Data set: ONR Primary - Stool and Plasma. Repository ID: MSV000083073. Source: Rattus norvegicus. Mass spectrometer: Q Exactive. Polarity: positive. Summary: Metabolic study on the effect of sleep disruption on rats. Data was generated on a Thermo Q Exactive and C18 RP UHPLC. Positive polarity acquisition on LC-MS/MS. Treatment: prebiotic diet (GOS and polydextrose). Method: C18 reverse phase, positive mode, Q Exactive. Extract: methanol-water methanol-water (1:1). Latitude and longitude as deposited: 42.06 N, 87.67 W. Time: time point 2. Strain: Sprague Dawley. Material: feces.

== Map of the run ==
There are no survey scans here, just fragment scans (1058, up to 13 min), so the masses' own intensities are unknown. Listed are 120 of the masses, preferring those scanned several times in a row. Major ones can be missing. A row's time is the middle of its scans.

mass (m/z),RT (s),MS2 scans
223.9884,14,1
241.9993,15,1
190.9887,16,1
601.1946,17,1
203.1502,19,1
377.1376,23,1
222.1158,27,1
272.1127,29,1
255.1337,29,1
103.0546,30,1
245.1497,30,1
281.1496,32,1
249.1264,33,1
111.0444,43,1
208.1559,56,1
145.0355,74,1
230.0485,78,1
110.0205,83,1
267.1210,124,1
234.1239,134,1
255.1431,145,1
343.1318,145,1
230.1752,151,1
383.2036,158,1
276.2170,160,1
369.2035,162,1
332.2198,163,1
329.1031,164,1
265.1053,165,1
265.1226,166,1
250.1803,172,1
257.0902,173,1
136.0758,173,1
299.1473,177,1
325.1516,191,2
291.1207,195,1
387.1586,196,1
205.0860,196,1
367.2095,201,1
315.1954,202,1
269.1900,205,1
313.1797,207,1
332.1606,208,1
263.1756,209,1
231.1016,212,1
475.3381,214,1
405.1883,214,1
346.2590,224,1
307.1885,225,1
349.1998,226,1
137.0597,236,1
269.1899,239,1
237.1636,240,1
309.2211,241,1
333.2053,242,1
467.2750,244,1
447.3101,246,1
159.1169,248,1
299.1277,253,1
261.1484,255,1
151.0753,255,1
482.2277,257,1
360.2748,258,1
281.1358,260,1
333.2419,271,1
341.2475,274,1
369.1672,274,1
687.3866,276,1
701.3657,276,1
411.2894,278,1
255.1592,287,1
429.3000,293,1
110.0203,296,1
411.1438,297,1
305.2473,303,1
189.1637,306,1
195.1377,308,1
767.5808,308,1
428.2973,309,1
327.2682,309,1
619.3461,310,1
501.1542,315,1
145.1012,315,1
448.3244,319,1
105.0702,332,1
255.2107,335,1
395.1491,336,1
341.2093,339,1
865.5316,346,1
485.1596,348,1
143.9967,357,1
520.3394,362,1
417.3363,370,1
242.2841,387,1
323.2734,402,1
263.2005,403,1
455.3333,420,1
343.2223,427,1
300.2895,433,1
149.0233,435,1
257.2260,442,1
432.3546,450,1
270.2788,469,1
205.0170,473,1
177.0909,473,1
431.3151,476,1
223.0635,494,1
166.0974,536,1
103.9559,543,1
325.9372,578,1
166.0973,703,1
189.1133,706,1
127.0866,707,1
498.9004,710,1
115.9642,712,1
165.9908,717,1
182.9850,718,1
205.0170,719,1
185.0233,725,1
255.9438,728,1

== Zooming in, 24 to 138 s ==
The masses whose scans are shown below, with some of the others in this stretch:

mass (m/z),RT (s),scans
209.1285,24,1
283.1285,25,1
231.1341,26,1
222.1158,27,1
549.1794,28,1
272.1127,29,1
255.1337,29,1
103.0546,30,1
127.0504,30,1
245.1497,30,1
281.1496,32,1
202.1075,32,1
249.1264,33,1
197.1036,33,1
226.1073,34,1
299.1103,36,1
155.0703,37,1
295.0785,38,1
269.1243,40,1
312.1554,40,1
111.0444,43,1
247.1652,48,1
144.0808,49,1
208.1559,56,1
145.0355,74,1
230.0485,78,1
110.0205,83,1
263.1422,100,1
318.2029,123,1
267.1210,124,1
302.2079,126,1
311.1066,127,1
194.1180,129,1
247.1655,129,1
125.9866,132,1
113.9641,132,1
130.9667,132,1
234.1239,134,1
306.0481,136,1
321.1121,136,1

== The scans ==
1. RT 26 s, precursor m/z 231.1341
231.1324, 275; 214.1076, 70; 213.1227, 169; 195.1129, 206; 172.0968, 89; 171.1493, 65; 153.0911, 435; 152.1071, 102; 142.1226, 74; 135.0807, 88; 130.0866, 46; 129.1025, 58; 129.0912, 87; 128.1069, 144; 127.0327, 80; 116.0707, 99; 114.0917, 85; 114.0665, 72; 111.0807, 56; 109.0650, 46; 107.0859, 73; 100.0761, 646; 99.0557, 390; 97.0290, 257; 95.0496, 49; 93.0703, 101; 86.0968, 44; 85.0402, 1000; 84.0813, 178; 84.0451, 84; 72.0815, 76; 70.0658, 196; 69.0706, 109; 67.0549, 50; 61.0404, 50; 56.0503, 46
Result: C10H19N2O4+; most likely C10H18N2O4 as [M+H]+. No structure assigned.
Peak formulas, by exact mass:
- 231.1324 C10H19N2O4+ precursor
- 214.1076 C10H16NO4+ (loss of NH3)
- 195.1129 C10H15N2O2+ (loss of 2 H2O)
- 172.0968 C8H14NO3+ (loss of C2H5NO)
- 153.0911 C9H13O2+ (loss of CH6N2O2)
- 152.1071 C9H14NO+ (loss of CH5NO3)
- 142.1226 C8H16NO+ (loss of C2H3NO3)
- 135.0807 C9H11O+
- 130.0866 C6H12NO2+
- 129.1025 C6H13N2O+
- 129.0912 C7H13O2+
- 128.1069 C7H14NO+
- 116.0707 C5H10NO2+
- 114.0917 C6H12NO+
- 111.0807 C7H11O+
- 109.0650 C7H9O+
- 107.0859 C8H11+
- 100.0761 C5H10NO+
- 99.0557 C4H7N2O+
- 97.0290 C5H5O2+
- 95.0496 C6H7O+
- 93.0703 C7H9+
- 86.0968 C5H12N+
- 85.0402 C3H5N2O+
- 84.0813 C5H10N+
- 84.0451 C4H6NO+
- 72.0815 C4H10N+
- 70.0658 C4H8N+
- 69.0706 C5H9+
- 67.0549 C5H7+
- 56.0503 C3H6N+

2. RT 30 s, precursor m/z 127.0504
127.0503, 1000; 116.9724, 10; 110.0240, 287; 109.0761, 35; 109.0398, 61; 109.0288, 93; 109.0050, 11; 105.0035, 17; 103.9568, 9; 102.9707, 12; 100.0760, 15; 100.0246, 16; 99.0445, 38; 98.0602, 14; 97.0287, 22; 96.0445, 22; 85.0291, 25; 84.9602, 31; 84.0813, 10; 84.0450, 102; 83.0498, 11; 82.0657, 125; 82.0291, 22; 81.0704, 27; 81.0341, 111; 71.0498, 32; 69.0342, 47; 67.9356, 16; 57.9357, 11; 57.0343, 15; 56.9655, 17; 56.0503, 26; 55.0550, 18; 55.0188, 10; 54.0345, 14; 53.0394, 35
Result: C5H7N2O2+; most likely C5H6N2O2 as [M+H]+. No structure assigned.
Peak formulas, by exact mass:
- 127.0503 C5H7N2O2+ precursor
- 110.0240 C5H4NO2+ (loss of NH3)
- 109.0398 C5H5N2O+ (loss of H2O)
- 85.0291 C4H5O2+ (loss of CH2N2)
- 84.0450 C4H6NO+ (loss of HNCO)
- 82.0291 C4H4NO+ (loss of CH3NO)
- 71.0498 C4H7O+ (loss of CN2O)
- 69.0342 C4H5O+ (loss of CH2N2O)
- 57.0343 C3H5O+ (loss of C2H2N2O)
- 56.0503 C3H6N+ (loss of C2HNO2)
- 55.0550 C4H7+ (loss of CN2O2)
- 54.0345 C3H4N+ (loss of C2H3NO2)
- 53.0394 C4H5+ (loss of CH2N2O2)
Ranked candidates for C5H6N2O2 [M+H]+:
- Thymine, Cc1cnc(O)nc1O: 35%
- something else: 65%

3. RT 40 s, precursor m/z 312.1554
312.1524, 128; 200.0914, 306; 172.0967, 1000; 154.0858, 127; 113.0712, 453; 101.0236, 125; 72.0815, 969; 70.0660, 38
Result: C14H22N3O5+; most likely C14H21N3O5 as [M+H]+. No structure assigned.
Peak formulas, by exact mass:
- 312.1524 C14H22N3O5+ precursor
- 200.0914 C9H14NO4+
- 172.0967 C8H14NO3+
- 154.0858 C8H12NO2+
- 113.0712 C5H9N2O+
- 101.0236 C4H5O3+
- 72.0815 C4H10N+

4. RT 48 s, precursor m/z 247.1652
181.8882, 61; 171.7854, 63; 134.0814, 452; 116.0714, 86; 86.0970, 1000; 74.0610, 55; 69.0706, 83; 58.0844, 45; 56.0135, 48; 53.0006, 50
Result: C11H23N2O4+; most likely C11H22N2O4 as [M+H]+. No structure assigned. Likely class: Carboxylic acids and derivatives.
Peak formulas, by exact mass:
- 134.0814 C5H12NO3+
- 116.0714 C5H10NO2+
- 86.0970 C5H12N+
- 74.0610 C3H8NO+
- 69.0706 C5H9+
- 56.0135 C2H2NO+
Ranked candidates for C11H22N2O4 [M+H]+:
- CCC(C)C(N)C(=O)NC(C(=O)OC)C(C)O (in silico): 10%
- something else: 90%

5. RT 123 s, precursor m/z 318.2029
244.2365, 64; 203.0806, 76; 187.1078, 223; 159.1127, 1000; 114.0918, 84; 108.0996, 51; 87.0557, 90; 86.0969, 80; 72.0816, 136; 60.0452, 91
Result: C14H28N3O5+; most likely C14H27N3O5 as [M+H]+. No structure assigned. Likely class: Carboxylic acids and derivatives.
Peak formulas, by exact mass:
- 187.1078 C8H15N2O3+
- 159.1127 C7H15N2O2+
- 114.0918 C6H12NO+
- 87.0557 C3H7N2O+
- 86.0969 C5H12N+
- 72.0816 C4H10N+
- 60.0452 C2H6NO+
Ranked candidates for C14H27N3O5 [M+H]+:
- Ser-Val-Leu, CC(C)CC(NC(=O)C(NC(=O)C(N)CO)C(C)C)C(=O)O: 15%
- Ser-Val-Ile, CCC(C)C(NC(=O)C(NC(=O)C(N)CO)C(C)C)C(=O)O: 12%
- something else: 73%

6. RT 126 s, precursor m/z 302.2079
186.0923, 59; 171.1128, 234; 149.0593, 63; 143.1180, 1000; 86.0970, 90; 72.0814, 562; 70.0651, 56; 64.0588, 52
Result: C14H28N3O4+; most likely C14H27N3O4 as [M+H]+. No structure assigned.
Peak formulas, by exact mass:
- 171.1128 C8H15N2O2+
- 149.0593 C9H9O2+
- 143.1180 C7H15N2O+
- 86.0970 C5H12N+
- 72.0814 C4H10N+
- 70.0651 C4H8N+
Ranked candidates for C14H27N3O4 [M+H]+:
- Ala-Val-Ile, CCC(C)C(NC(=O)C(NC(=O)C(C)N)C(C)C)C(=O)O: 17%
- Ala-Val-Leu, CC(C)CC(NC(=O)C(NC(=O)C(C)N)C(C)C)C(=O)O: 12%
- something else: 71%

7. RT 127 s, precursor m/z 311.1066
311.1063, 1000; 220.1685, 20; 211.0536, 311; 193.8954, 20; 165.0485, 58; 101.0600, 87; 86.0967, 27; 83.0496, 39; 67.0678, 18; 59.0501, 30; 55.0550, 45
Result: Neutral losses: C6H10O4 to 165.0485. By mass alone: 101.0600 C5H9O2+, 86.0967 C5H12N+, 83.0496 C5H7O+. Formula candidates: C14H19N2O4S+, score 0.21. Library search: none.

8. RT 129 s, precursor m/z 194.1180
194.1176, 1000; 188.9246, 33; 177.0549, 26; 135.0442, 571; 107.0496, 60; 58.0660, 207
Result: Tentatively (4-carboxyphenyl)methyl-trimethylazanium, C[N+](C)(C)Cc1ccc(C(=O)O)cc1 (C11H16NO2, [M]+).
Peak formulas, by exact mass:
- 194.1176 C11H16NO2+ precursor
- 135.0442 C8H7O2+ (loss of C3H9N)
- 107.0496 C7H7O+ (loss of C4H9NO)
- 58.0660 C3H8N+
Ranked candidates for C11H16NO2 [M]+:
- (4-carboxyphenyl)methyl-trimethylazanium, C[N+](C)(C)Cc1ccc(C(=O)O)cc1: 58%
- (3-carboxyphenyl)methyl-trimethylazanium, C[N+](C)(C)Cc1cccc(C(=O)O)c1: 6%
- something else: 36%

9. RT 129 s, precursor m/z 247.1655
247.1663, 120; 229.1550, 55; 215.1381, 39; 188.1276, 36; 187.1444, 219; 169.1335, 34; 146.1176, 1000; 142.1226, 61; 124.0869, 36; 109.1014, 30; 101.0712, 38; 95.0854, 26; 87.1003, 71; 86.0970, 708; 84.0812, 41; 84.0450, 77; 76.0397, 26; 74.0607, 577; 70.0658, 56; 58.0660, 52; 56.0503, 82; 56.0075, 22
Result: C11H23N2O4+; most likely C11H22N2O4 as [M+H]+. No structure assigned. Likely class: Carboxylic acids and derivatives.
Peak formulas, by exact mass:
- 247.1663 C11H23N2O4+ precursor
- 229.1550 C11H21N2O3+ (loss of H2O)
- 187.1444 C9H19N2O2+ (loss of C2H4O2)
- 146.1176 C7H16NO2+
- 142.1226 C8H16NO+
- 86.0970 C5H12N+
- 84.0812 C5H10N+
- 84.0450 C4H6NO+
- 74.0607 C3H8NO+
- 70.0658 C4H8N+
- 58.0660 C3H8N+
- 56.0503 C3H6N+
Ranked candidates for C11H22N2O4 [M+H]+:
- COC(=O)C(CC(C)C)NC(=O)C(N)C(C)O (in silico): 10%
- CCC(C)C(NC(=O)C(N)C(C)O)C(=O)OC (in silico): 3%
- something else: 87%

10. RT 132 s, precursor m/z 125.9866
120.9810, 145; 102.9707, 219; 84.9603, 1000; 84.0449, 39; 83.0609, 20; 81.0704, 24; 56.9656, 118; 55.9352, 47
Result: Likely calcium adduct ion: CaC3H4NO2+.

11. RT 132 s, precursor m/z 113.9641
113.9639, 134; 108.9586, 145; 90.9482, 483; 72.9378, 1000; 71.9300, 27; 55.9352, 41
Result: Likely iron adduct ion: FeC2H4NO+.

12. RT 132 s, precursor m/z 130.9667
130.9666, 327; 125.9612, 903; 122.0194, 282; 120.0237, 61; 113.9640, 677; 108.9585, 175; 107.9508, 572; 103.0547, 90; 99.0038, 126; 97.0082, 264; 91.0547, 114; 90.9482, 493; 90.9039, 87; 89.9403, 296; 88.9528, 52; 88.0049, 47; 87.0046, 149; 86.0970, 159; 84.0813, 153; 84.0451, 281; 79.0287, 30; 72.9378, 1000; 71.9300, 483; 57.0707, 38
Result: Likely iron adduct ion: FeC2H5NO2+.

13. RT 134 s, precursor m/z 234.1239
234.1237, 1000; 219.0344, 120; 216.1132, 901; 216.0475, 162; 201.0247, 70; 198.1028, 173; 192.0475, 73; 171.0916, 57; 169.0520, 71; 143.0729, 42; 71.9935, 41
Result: Ion formula probably C12H16N3O2+.
Peak formulas, by exact mass:
- 234.1237 C12H16N3O2+ precursor
- 216.1132 C12H14N3O+ (loss of H2O)
- 198.1028 C12H12N3+ (loss of 2 H2O)
- 171.0916 C11H11N2+ (loss of CH5NO2)

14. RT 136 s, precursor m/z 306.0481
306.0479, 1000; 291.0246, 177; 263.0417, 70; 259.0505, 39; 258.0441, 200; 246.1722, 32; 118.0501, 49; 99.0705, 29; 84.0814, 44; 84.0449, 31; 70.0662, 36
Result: Neutral losses: HNCO to 263.0417, CH4S to 258.0441. By mass alone: 118.0501 C4H8NO3+, 84.0814 C5H10N+, 84.0449 C4H6NO+. No formula scored well. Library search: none.

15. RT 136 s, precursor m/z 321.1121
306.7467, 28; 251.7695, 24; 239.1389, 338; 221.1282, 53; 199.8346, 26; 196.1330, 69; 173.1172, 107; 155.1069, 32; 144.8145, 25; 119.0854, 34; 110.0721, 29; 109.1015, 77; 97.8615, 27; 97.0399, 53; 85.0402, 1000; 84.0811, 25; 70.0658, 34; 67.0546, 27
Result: By mass alone: 173.1172 C9H17O3+, 109.1015 C8H13+, 97.0399 C4H5N2O+, 85.0402 C3H5N2O+. Formula candidates: C12H21N2O6S+, score 0.11. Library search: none.

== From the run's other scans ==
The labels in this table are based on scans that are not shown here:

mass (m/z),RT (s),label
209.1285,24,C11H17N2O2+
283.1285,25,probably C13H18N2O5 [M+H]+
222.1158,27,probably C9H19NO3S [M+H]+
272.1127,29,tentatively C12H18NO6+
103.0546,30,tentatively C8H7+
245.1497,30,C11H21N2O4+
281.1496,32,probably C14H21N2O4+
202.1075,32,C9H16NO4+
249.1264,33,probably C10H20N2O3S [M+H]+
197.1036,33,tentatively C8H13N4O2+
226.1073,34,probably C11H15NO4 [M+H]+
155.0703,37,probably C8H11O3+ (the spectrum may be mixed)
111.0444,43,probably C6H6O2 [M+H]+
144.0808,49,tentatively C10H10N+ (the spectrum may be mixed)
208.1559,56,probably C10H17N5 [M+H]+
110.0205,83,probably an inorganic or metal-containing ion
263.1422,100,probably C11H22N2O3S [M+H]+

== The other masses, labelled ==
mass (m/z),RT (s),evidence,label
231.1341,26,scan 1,probably C10H18N2O4 [M+H]+
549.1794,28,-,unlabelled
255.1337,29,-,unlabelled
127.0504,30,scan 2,probably C5H6N2O2 [M+H]+
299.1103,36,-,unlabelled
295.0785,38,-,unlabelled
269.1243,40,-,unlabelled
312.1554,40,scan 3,probably C14H21N3O5 [M+H]+
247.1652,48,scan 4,probably C11H22N2O4 [M+H]+
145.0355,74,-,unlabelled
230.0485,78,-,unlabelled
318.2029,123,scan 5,probably C14H27N3O5 [M+H]+
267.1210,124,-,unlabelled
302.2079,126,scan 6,probably C14H27N3O4 [M+H]+
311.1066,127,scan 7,unlabelled
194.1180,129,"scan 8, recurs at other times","tentatively (4-carboxyphenyl)methyl-trimethylazanium, C11H16NO2 [M]+, usually a lab contaminant (perhaps background, or a peak's tail)"
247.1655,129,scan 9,probably C11H22N2O4 [M+H]+
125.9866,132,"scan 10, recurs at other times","probably a calcium adduct ion (perhaps background, or a peak's tail)"
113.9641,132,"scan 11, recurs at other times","probably an iron adduct ion (perhaps background, or a peak's tail)"
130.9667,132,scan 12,probably an iron adduct ion
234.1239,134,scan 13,tentatively C12H16N3O2+
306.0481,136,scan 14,unlabelled
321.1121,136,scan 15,unlabelled